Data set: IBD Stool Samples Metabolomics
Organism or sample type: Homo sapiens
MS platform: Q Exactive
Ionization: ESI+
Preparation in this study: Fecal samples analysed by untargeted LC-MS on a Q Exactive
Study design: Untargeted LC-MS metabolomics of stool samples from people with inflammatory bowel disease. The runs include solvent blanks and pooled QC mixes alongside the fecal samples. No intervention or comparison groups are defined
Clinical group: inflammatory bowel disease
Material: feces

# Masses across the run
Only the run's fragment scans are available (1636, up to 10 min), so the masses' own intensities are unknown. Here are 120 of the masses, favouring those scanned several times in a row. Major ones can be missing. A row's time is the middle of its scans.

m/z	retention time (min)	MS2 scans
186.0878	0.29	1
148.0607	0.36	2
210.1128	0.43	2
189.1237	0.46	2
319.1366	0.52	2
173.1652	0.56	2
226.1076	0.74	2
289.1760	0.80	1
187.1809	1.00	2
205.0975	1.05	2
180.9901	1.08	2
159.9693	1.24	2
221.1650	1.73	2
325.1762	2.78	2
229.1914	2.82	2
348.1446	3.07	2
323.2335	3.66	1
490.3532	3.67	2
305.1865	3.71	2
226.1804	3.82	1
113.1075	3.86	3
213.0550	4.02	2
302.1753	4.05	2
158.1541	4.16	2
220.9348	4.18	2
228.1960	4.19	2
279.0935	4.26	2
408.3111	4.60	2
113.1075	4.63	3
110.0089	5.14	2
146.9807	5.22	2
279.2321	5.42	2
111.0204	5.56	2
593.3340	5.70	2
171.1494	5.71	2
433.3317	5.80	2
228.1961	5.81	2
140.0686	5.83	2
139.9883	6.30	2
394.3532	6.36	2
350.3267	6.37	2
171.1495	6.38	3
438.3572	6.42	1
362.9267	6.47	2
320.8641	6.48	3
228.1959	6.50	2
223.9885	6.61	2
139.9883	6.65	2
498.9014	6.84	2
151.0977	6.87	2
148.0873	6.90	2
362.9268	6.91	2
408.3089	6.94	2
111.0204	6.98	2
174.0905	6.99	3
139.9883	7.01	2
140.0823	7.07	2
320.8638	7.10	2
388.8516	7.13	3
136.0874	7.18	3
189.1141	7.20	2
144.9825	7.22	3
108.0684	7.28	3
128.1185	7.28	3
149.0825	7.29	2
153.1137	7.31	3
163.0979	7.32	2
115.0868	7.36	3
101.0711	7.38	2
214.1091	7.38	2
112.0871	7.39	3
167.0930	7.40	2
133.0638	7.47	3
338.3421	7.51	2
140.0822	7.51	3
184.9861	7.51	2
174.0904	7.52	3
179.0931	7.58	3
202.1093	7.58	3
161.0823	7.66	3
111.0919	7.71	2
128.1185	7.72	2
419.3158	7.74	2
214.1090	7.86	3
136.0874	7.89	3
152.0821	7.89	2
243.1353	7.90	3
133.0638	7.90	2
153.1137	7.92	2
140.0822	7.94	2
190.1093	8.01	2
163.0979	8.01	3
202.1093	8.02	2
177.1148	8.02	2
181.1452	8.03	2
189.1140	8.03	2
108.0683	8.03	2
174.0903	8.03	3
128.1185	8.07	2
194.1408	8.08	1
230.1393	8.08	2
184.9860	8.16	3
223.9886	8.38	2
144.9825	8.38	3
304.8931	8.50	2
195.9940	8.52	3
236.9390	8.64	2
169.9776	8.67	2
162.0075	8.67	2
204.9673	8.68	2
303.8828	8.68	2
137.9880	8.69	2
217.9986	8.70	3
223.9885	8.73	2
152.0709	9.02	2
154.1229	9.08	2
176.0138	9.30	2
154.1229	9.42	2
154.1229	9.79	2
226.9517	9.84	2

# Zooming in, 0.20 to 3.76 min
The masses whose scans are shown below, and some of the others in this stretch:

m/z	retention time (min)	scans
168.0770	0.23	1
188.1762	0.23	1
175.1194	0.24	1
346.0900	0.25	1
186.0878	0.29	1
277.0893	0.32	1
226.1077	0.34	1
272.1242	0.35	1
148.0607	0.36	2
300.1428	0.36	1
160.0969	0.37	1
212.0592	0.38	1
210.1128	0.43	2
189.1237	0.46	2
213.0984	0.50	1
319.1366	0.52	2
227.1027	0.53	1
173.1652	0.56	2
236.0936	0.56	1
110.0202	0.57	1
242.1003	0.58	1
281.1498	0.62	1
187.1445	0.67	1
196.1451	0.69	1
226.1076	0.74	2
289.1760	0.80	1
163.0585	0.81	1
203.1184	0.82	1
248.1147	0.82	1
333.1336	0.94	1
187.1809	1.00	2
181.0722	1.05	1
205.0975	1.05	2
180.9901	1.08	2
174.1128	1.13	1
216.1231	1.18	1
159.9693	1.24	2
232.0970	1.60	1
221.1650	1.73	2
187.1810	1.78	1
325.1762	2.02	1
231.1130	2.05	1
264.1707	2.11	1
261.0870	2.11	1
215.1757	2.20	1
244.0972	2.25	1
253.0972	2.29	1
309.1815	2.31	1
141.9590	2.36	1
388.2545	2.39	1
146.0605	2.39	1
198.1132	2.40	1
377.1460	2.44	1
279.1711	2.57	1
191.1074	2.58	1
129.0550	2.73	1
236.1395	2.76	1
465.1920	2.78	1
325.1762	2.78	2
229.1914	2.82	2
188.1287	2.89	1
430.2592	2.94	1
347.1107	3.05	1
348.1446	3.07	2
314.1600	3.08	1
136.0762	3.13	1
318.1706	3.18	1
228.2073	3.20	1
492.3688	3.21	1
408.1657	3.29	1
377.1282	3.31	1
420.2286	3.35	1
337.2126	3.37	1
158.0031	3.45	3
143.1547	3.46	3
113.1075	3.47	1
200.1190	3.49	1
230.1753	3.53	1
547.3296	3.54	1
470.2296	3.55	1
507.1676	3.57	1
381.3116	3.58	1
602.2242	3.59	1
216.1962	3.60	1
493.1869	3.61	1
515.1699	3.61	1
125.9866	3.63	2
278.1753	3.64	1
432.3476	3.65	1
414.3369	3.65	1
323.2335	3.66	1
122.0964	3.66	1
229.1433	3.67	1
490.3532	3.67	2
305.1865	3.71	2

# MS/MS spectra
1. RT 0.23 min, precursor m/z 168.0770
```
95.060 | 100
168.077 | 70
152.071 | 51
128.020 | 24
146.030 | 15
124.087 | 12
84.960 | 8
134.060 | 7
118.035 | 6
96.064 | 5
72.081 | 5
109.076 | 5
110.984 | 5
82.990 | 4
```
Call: Likely Spinacine, O=C(O)C1Cc2[nH]cnc2CN1 (C7H9N3O2, [M+H]+). Confidence 0.80. Likely class: Carboxylic acids and derivatives.
Peak assignments: 72.081 = C4H10N+ (C3N2O2 lost) | 95.060 = C5H7N2+ (C2H3NO2 lost) | 109.076 = C6H9N2+ (CHNO2 lost) | 124.087 = C6H10N3+ (CO2 lost) | 168.077 = C7H10N3O2+ precursor
Possible structures for C7H9N3O2 [M+H]+ (probability): 80% Spinacine, O=C(O)C1Cc2[nH]cnc2CN1 | 20% something else

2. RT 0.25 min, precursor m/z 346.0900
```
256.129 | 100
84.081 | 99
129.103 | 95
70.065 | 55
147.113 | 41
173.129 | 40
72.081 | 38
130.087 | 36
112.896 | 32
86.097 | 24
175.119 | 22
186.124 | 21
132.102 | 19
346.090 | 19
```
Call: Small ions: 147.113 C6H15N2O2+, 132.102 C6H14NO2+, 130.087 C6H12NO2+, 129.103 C6H13N2O+, 86.097 C5H12N+, 84.081 C5H10N+, 72.081 C4H10N+, 70.065 C4H8N+. Often a marker: 86.097 (leucine or isoleucine immonium), 84.081 (lysine or pipecolate immonium), 70.065 (proline immonium); isomers are possible.

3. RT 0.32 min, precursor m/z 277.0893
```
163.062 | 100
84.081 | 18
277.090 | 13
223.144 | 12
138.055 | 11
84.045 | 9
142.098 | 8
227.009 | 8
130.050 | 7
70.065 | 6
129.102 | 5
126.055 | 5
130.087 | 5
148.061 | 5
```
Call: Small ions: 142.098 C6H12N3O+, 138.055 C7H8NO2+, 130.050 C5H8NO3+, 129.102 C6H13N2O+, 84.081 C5H10N+, 84.045 C4H6NO+, 70.065 C4H8N+. Often a marker: 84.081 (lysine or pipecolate immonium); isomers are possible.

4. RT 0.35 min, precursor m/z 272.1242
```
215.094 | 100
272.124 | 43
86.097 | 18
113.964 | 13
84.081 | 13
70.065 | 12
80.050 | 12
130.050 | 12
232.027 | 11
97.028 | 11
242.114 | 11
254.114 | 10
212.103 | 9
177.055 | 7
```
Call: Best ion formula, uncertain: C11H18N3O5+. This ion alone may not settle the call.

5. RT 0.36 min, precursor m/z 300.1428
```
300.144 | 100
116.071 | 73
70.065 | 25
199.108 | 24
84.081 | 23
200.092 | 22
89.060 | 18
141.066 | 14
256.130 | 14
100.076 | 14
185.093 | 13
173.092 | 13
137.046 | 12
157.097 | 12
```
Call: Best ion formula, uncertain: C12H23NNaO6+. This ion alone may not settle the call. Confidence 0.73.
Peak assignments: 70.065 = C4H8N+ | 84.081 = C5H10N+ | 89.060 = C4H9O2+ | 100.076 = C5H10NO+ | 116.071 = C5H10NO2+ (C7H13NaO4 lost) | 200.092 = C9H14NO4+ | 300.144 = C12H23NNaO6+ precursor

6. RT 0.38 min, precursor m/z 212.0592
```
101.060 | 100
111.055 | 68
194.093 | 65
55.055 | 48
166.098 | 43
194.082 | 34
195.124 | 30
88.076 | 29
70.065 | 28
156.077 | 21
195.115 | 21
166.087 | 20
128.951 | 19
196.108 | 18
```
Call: Small ions: 111.055 C5H7N2O+, 101.060 C5H9O2+, 88.076 C4H10NO+, 70.065 C4H8N+, 55.055 C4H7+. Often a marker: 70.065 (proline immonium); isomers are possible.

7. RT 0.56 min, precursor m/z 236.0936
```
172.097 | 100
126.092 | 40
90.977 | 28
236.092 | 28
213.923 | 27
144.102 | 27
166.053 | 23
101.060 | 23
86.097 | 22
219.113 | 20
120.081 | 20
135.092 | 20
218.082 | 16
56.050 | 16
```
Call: Composition C12H14NO4+; not identified further.

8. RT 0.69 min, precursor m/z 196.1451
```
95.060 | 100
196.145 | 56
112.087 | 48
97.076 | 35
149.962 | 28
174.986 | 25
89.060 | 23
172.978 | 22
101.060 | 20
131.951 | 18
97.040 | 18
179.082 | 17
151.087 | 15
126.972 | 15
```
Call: Best ion formula, uncertain: C10H18N3O+. Confidence 0.57.
Peak assignments: 95.060 = C5H7N2+ (C5H11NO lost) | 97.040 = C4H5N2O+ (C6H13N lost) | 97.076 = C5H9N2+ (C5H9NO lost) | 112.087 = C5H10N3+ (C5H8O lost) | 151.087 = C8H11N2O+ (C2H7N lost) | 196.145 = C10H18N3O+ precursor

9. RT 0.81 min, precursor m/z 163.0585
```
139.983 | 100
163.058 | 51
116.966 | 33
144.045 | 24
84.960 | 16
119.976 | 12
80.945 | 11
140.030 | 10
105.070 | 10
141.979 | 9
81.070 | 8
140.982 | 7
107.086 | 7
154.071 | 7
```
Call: Composition C9H8NO2+; not identified further. What was isolated is the M+1 isotope of that ion.

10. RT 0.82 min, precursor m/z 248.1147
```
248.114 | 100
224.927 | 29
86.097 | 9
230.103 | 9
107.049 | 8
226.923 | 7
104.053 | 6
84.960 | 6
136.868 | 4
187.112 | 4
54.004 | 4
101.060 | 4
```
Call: Best ion formula, uncertain: C11H14N5O2+. A better scan would help confirm this.

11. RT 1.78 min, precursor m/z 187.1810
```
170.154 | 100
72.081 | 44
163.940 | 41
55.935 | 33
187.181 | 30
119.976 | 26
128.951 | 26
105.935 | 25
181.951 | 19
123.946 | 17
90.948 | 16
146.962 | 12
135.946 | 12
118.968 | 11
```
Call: Ion C10H23N2O+, likely [M+H]+ of C10H22N2O; structure open. Some main peaks are unassigned, so the spectrum may be mixed.

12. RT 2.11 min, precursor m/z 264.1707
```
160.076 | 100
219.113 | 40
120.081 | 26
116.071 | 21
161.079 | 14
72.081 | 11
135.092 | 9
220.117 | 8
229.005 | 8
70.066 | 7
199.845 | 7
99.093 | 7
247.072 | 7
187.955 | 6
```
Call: Best ion formula, uncertain: C14H22N3O2+. Confidence 0.84.
Peak assignments: 70.066 = C4H8N+ (C10H14N2O2 lost) | 72.081 = C4H10N+ (C10H12N2O2 lost) | 116.071 = C5H10NO2+ (C9H12N2 lost) | 120.081 = C8H10N+ (C6H12N2O2 lost) | 135.092 = C8H11N2+ (C6H11NO2 lost) | 160.076 = C10H10NO+ (C4H12N2O lost) | 219.113 = C12H15N2O2+ (C2H7N lost)
Possible structures for C14H18N2O2 [M+NH4]+ (probability): 6% 4-AcO-DMT, CC(=O)Oc1cccc2[nH]cc(CCN(C)C)c12 | 4% N-[2-(5-hydroxy-1H-indol-3-yl)ethyl]-2-methylpropanamide, CC(C)C(=O)NCCc1c[nH]c2ccc(O)cc12 | 90% something else

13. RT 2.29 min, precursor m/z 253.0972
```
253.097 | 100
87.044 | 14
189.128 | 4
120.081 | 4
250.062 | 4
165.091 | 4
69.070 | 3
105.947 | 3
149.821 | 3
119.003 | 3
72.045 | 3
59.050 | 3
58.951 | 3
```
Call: Tentative formulas, best first: C15H13N2O2+ 0.75. Top candidate: [M+H]+ of C15H12N2O2. Under C15H13N2O2+: assigned ions: 87.044 C4H7O2+, 72.045 C3H6NO+, 59.050 C3H7O+.

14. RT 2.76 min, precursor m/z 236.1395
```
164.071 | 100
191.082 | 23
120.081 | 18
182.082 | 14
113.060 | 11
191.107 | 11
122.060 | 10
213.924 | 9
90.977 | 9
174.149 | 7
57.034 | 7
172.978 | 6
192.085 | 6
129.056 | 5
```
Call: Best ion formula, uncertain: C12H18N3O2+. This ion alone may not settle the call. Confidence 0.59.
Peak assignments: 57.034 = C3H5O+ (C9H13N3O lost) | 113.060 = C6H9O2+ (C6H9N3 lost) | 120.081 = C8H10N+ (C4H8N2O2 lost) | 122.060 = C7H8NO+ (C5H10N2O lost) | 164.071 = C9H10NO2+ (C3H8N2 lost) | 191.082 = C10H11N2O2+ (C2H7N lost)

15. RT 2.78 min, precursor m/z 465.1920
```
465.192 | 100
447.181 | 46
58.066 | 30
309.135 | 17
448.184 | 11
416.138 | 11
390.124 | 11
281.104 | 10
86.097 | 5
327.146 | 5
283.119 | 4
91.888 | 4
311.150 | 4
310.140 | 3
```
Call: Tentatively CCOc1ccc(S(=O)(=O)NCCNC)cc1-c1nc2c(CCCO)nn(C)c2c(=O)[nH]1 or a related isomer (C20H28N6O5S, [M+H]+). Confidence 0.51. Likely class: Benzene and substituted derivatives.
Peak assignments: 58.066 = C3H8N+ | 86.097 = C5H12N+ | 390.124 = C17H20N5O4S+ (C3H9NO lost) | 416.138 = C19H22N5O4S+ | 447.181 = C20H27N6O4S+ (H2O lost) | 465.192 = C20H29N6O5S+ precursor

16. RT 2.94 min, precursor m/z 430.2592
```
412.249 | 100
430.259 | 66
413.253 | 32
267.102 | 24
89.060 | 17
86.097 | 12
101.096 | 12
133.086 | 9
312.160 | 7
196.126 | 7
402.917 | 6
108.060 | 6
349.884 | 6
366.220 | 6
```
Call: Best ion formula, uncertain: C25H36NO5+. Confidence 0.62.
Peak assignments: 86.097 = C5H12N+ | 101.096 = C6H13O+ | 312.160 = C19H22NO3+ (C6H14O2 lost) | 412.249 = C25H34NO4+ (H2O lost) | 430.259 = C25H36NO5+ precursor

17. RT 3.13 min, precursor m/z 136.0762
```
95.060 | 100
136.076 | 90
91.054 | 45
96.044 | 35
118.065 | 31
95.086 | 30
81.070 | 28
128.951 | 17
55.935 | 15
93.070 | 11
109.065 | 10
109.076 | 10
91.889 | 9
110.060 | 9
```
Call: Composition C8H10NO+; not identified further.

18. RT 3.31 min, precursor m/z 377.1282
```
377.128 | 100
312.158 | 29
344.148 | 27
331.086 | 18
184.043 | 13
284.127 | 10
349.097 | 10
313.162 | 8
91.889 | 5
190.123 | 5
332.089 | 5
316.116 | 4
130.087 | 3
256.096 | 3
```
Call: Precursor loses C2H4 to 349.097, C2H6O to 331.086. Small ions: 130.087 C6H12NO2+. Tentative formulas, best first: C17H21N4O4S+ 0.49.

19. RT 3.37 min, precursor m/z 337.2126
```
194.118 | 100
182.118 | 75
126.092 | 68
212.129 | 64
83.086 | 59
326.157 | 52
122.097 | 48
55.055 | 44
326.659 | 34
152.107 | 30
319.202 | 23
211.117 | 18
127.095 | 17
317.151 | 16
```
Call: Ion C18H29N2O4+, likely [M+H]+ of C18H28N2O4; structure open. Confidence 0.76.
Peak assignments: 55.055 = C4H7+ | 83.086 = C6H11+ | 122.097 = C8H12N+ | 126.092 = C7H12NO+ | 152.107 = C9H14NO+ (C9H15NO3 lost) | 182.118 = C10H16NO2+ (C8H13NO2 lost) | 194.118 = C11H16NO2+ (C7H13NO2 lost) | 212.129 = C11H18NO3+ (C7H11NO lost) | 319.202 = C18H27N2O3+ (H2O lost)

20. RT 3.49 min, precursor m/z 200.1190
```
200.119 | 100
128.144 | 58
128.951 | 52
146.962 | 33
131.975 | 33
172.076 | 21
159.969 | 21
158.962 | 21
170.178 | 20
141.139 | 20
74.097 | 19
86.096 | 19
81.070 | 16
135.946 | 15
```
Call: Small ions: 86.096 C5H12N+, 81.070 C6H9+, 74.097 C4H12N+. Often a marker: 86.096 (leucine or isoleucine immonium); isomers are possible.

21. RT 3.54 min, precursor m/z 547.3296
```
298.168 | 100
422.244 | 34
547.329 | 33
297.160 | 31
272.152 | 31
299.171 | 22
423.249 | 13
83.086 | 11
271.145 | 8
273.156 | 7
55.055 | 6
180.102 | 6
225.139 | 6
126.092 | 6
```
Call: Best ion formula, uncertain: C32H43N4O4+. A better scan would help confirm this. Confidence 0.67.
Peak assignments: 55.055 = C4H7+ | 83.086 = C6H11+ | 126.092 = C7H12NO+ | 180.102 = C10H14NO2+ | 225.139 = C15H17N2+ | 271.145 = C16H19N2O2+ | 272.152 = C16H20N2O2+• | 297.160 = C18H21N2O2+ | 298.168 = C18H22N2O2+• | 422.244 = C25H32N3O3+ (C7H11NO lost) | 547.329 = C32H43N4O4+ precursor

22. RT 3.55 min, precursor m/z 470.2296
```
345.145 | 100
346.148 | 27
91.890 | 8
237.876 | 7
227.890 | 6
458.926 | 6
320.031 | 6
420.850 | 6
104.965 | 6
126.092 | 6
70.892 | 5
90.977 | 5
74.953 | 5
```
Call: Ion C25H32N3O6+, likely [M+H]+ of C25H31N3O6; structure open. This ion alone may not settle the call. Confidence 0.74.
Peak assignments: 126.092 = C7H12NO+ | 345.145 = C18H21N2O5+ (C7H11NO lost)

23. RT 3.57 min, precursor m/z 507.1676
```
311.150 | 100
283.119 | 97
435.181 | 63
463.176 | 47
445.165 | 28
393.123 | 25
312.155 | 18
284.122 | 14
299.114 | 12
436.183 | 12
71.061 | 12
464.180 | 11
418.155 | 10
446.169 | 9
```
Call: Ion C21H27N6O7S+, likely [M+H]+ of C21H26N6O7S; structure open. Confidence 0.89. Likely class: Carboxylic acids and derivatives.
Peak assignments: 71.061 = C3H7N2+ | 393.123 = C17H21N4O5S+ (C4H6N2O2 lost) | 418.155 = C19H24N5O4S+ (C2H3NO3 lost) | 435.181 = C19H27N6O4S+ (C2O3 lost) | 445.165 = C20H25N6O4S+ (CH2O3 lost) | 463.176 = C20H27N6O5S+ (CO2 lost)
Possible structures for C21H26N6O7S [M+H]+ (probability): 15% CCCc1nn(C)c2c(=O)[nH]c(-c3cc(S(=O)(=O)NCCNC(=O)C(=O)O)ccc3OCC)nc12 (in silico) | 4% CCCc1nc(C)c2c(=O)[nH]c(-c3cc(S(=O)(=O)NCCNC(=O)C(=O)O)ccc3OCC)nn12 | 81% something else

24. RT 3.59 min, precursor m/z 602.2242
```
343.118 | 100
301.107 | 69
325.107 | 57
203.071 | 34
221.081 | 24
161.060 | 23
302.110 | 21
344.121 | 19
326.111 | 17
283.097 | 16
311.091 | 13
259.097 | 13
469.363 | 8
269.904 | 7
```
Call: Ion C30H36NO12+, likely [M+NH4]+ of C30H32O12; structure open. Confidence 0.85.
Peak assignments: 161.060 = C10H9O2+ | 203.071 = C12H11O3+ | 221.081 = C12H13O4+ | 259.097 = C15H15O4+ | 283.097 = C17H15O4+ | 301.107 = C17H17O5+ | 325.107 = C19H17O5+ | 343.118 = C19H19O6+

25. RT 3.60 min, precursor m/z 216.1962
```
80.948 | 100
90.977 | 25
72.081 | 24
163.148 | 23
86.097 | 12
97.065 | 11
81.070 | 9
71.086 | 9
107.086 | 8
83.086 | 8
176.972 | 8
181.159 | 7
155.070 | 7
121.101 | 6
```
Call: Composition C12H26NO2+; not identified further. Some main peaks are unassigned, so the spectrum may be mixed.

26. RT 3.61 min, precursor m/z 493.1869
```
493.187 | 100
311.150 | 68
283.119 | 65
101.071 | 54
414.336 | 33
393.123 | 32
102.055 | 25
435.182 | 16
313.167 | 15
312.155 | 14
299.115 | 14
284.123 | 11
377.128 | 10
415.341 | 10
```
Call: Ion C21H29N6O6S+, likely [M+H]+ of C21H28N6O6S; structure open. Confidence 0.98.
Peak assignments: 101.071 = C4H9N2O+ | 102.055 = C4H8NO2+ | 377.128 = C17H21N4O4S+ (C4H8N2O2 lost) | 393.123 = C17H21N4O5S+ (C4H8N2O lost) | 435.182 = C19H27N6O4S+ (C2H2O2 lost) | 493.187 = C21H29N6O6S+ precursor

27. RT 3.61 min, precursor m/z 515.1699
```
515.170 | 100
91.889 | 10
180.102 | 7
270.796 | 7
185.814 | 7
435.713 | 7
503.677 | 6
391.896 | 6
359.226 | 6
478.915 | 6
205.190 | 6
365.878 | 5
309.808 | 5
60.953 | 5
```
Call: Comes out with scan 26, and the two masses fit one molecule, C21H28N6O6S, as [M+H]+ there and [M+Na]+ here. The ion is then C21H28N6NaO6S+.

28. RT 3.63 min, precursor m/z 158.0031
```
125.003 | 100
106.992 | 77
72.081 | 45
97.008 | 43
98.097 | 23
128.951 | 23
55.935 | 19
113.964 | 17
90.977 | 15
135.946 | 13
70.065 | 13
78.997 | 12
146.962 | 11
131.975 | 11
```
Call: Unassigned.

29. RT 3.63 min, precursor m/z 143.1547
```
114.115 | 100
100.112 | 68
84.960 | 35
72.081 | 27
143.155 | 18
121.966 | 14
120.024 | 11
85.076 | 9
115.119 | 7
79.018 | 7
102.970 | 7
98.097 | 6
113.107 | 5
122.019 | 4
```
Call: Ion C8H19N2+, likely [M+H]+ of C8H18N2; structure open. Confidence 0.74.
Peak assignments: 72.081 = C4H10N+ (C4H9N lost) | 85.076 = C4H9N2+ (C4H10 lost) | 98.097 = C6H12N+ (C2H7N lost) | 100.112 = C6H14N+ (C2H5N lost) | 113.107 = C6H13N2+ (C2H6 lost) | 143.155 = C8H19N2+ precursor

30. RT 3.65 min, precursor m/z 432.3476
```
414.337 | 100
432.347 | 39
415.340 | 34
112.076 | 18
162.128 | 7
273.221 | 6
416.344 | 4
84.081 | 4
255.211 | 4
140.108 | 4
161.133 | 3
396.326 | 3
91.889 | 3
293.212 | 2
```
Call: Tentatively CC1CNC2C(C)C3C(CC4C5CCC6CC(O)CCC6(C)C5CCC43C)OC2(O)C1 or a related isomer (C27H45NO3, [M+H]+). Confidence 0.51. Likely class: Steroids and steroid derivatives.
Peak assignments: 84.081 = C5H10N+ | 112.076 = C6H10NO+ | 162.128 = C11H16N+ | 273.221 = C19H29O+ (C8H17NO2 lost) | 414.337 = C27H44NO2+ (H2O lost) | 432.347 = C27H46NO3+ precursor
Possible structures for C27H45NO3 [M+H]+ (probability): 35% CC1CNC2C(C)C3C(CC4C5CCC6CC(O)CCC6(C)C5CCC43C)OC2(O)C1 | 6% CC1CNC2(CC1O)OC1CC3C4CCC5CC(O)CCC5(C)C4CCC3(C)C1C2C | 3% Peimine, CC1CCC2N(C1)CC1C3CC4C(CC(O)C5CC(O)CCC54C)C3CCC1C2(C)O | 56% something else

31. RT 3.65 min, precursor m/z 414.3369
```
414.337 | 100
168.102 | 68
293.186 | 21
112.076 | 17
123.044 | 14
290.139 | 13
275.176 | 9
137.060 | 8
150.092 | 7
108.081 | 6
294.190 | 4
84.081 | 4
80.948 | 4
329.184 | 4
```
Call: Best ion formula, uncertain: C27H44NO2+. A better scan would help confirm this. Confidence 0.76.
Peak assignments: 84.081 = C5H10N+ | 108.081 = C7H10N+ | 112.076 = C6H10NO+ | 123.044 = C7H7O2+ | 137.060 = C8H9O2+ | 150.092 = C9H12NO+ | 168.102 = C9H14NO2+ | 414.337 = C27H44NO2+ precursor

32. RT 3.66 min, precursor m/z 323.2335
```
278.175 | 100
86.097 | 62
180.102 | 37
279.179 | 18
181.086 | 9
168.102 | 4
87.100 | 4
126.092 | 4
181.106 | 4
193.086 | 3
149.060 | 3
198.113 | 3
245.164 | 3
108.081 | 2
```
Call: Precursor loses C2H7N to 278.175. Small ions: 86.097 C5H12N+. Often a marker: 86.097 (leucine or isoleucine immonium); isomers are possible. Tentative formulas, best first: C18H31N2O3+ 0.35.

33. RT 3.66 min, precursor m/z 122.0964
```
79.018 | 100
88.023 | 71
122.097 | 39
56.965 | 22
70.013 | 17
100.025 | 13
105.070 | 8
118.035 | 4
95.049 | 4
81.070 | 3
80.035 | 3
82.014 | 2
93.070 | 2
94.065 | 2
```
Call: Best ion formula, uncertain: C8H12N+. May be an in-source fragment. Some main peaks are unassigned, so the spectrum may be mixed.

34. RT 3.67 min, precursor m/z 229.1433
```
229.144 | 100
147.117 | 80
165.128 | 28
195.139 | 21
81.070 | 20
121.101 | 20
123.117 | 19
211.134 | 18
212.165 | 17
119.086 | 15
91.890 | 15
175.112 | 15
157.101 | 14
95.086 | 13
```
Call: Probably FA 12:2;O2, C12H20O4, as [M+H]+. Confidence 0.73.
Peak assignments: 81.070 = C6H9+ (C6H12O4 lost) | 95.086 = C7H11+ (C5H10O4 lost) | 119.086 = C9H11+ | 121.101 = C9H13+ (C3H8O4 lost) | 123.117 = C9H15+ (C3H6O4 lost) | 147.117 = C11H15+ | 157.101 = C12H13+ | 165.128 = C11H17O+ (CH2O2 + H2O lost) | 175.112 = C12H15O+ (3 H2O lost) | 211.134 = C12H19O3+ (H2O lost) | 229.144 = C12H21O4+ precursor

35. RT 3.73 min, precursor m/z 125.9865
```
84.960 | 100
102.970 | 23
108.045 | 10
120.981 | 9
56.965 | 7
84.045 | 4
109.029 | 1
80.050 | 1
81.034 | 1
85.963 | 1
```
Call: Probably not a sample metabolite as such: calcium adduct ion, CaC3H4NO2+. Confidence 0.65.

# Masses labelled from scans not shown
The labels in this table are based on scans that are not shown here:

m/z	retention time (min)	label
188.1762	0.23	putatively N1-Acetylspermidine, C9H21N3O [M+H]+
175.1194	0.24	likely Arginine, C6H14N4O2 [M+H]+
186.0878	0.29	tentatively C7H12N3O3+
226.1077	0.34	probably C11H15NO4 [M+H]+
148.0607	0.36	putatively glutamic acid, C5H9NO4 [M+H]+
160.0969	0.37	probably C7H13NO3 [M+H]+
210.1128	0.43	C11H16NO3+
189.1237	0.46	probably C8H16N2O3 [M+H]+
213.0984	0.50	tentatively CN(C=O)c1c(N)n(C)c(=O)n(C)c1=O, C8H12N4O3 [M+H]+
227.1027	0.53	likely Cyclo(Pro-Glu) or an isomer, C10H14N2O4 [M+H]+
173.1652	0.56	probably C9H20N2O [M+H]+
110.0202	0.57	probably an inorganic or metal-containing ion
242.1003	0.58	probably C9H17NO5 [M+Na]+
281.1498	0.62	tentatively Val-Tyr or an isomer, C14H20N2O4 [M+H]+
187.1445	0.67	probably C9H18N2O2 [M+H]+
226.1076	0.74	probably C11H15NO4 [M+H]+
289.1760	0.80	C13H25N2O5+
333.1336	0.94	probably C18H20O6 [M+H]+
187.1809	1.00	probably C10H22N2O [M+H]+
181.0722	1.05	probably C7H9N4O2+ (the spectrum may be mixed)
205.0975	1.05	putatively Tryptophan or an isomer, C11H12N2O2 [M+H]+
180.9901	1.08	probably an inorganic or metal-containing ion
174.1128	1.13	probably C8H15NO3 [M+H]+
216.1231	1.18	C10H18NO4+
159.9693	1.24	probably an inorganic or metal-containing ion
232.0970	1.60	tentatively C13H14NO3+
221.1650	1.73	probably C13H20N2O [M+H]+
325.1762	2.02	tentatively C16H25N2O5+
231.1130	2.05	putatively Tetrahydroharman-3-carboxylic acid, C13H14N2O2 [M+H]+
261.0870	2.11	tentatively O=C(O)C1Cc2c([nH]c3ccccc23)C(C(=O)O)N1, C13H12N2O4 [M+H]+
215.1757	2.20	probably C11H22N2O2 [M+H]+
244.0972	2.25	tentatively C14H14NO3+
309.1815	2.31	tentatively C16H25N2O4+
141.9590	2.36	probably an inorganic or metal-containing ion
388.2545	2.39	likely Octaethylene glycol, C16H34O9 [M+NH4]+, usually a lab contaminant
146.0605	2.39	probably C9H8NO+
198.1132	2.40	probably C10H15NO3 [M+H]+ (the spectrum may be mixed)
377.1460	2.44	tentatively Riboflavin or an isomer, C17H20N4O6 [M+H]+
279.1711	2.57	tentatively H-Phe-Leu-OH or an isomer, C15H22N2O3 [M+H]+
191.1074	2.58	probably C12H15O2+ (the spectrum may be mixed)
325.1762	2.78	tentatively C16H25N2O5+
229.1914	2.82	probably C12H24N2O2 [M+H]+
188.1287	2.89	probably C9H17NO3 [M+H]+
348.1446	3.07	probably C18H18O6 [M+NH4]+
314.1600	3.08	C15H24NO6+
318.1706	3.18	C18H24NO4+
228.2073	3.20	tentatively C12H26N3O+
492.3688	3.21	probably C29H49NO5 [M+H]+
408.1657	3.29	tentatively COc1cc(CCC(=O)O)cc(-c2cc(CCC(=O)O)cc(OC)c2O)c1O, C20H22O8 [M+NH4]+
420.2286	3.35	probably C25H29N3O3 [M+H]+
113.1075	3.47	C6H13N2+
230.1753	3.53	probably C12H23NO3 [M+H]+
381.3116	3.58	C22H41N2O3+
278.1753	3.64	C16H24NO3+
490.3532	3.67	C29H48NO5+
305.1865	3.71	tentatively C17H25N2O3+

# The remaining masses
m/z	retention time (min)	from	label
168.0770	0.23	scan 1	likely Spinacine, C7H9N3O2 [M+H]+
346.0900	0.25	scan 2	unlabelled
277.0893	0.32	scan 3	unlabelled
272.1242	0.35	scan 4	tentatively C11H18N3O5+
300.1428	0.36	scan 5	tentatively C12H23NNaO6+
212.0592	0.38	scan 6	unlabelled
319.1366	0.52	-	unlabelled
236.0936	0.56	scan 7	probably C12H14NO4+
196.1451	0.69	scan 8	tentatively C10H18N3O+
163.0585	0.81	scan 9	perhaps an isotope peak of C9H8NO2+
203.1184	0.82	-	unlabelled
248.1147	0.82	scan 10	tentatively C11H14N5O2+
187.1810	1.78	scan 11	probably C10H22N2O [M+H]+ (the spectrum may be mixed)
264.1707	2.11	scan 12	tentatively C14H22N3O2+
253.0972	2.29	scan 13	unlabelled
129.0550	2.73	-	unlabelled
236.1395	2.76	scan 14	tentatively C12H18N3O2+
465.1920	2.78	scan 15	tentatively CCOc1ccc(S(=O)(=O)NCCNC)cc1-c1nc2c(CCCO)nn(C)c2c(=O)[nH]1 or an isomer, C20H28N6O5S [M+H]+
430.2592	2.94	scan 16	tentatively C25H36NO5+
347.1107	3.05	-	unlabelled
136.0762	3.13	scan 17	probably C8H10NO+
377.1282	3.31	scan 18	unlabelled
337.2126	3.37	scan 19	probably C18H28N2O4 [M+H]+
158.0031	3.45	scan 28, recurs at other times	unlabelled (perhaps background, or a peak's tail)
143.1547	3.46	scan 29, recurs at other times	probably C8H18N2 [M+H]+ (perhaps background, or a peak's tail)
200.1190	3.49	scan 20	unlabelled
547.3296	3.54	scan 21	tentatively C32H43N4O4+
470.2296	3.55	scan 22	probably C25H31N3O6 [M+H]+
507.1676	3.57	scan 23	probably C21H26N6O7S [M+H]+
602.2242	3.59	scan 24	probably C30H32O12 [M+NH4]+
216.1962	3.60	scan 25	probably C12H26NO2+ (the spectrum may be mixed)
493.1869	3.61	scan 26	probably C21H28N6O6S [M+H]+
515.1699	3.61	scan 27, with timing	probably [M+Na]+ of the molecule that gives 493.1869 (C21H28N6O6S)
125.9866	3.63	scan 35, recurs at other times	probably a calcium adduct ion (perhaps background, or a peak's tail)
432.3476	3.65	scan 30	tentatively CC1CNC2C(C)C3C(CC4C5CCC6CC(O)CCC6(C)C5CCC43C)OC2(O)C1 or an isomer, C27H45NO3 [M+H]+
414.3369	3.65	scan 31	tentatively C27H44NO2+
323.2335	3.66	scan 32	unlabelled
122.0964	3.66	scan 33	tentatively C8H12N+ (the spectrum may be mixed)
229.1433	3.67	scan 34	likely FA 12:2;O2, C12H20O4 [M+H]+

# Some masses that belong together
- At 3.61 min, 2 masses probably come from one molecule, C21H28N6O6S: 493.1869 [M+H]+ and 515.1699 [M+Na]+.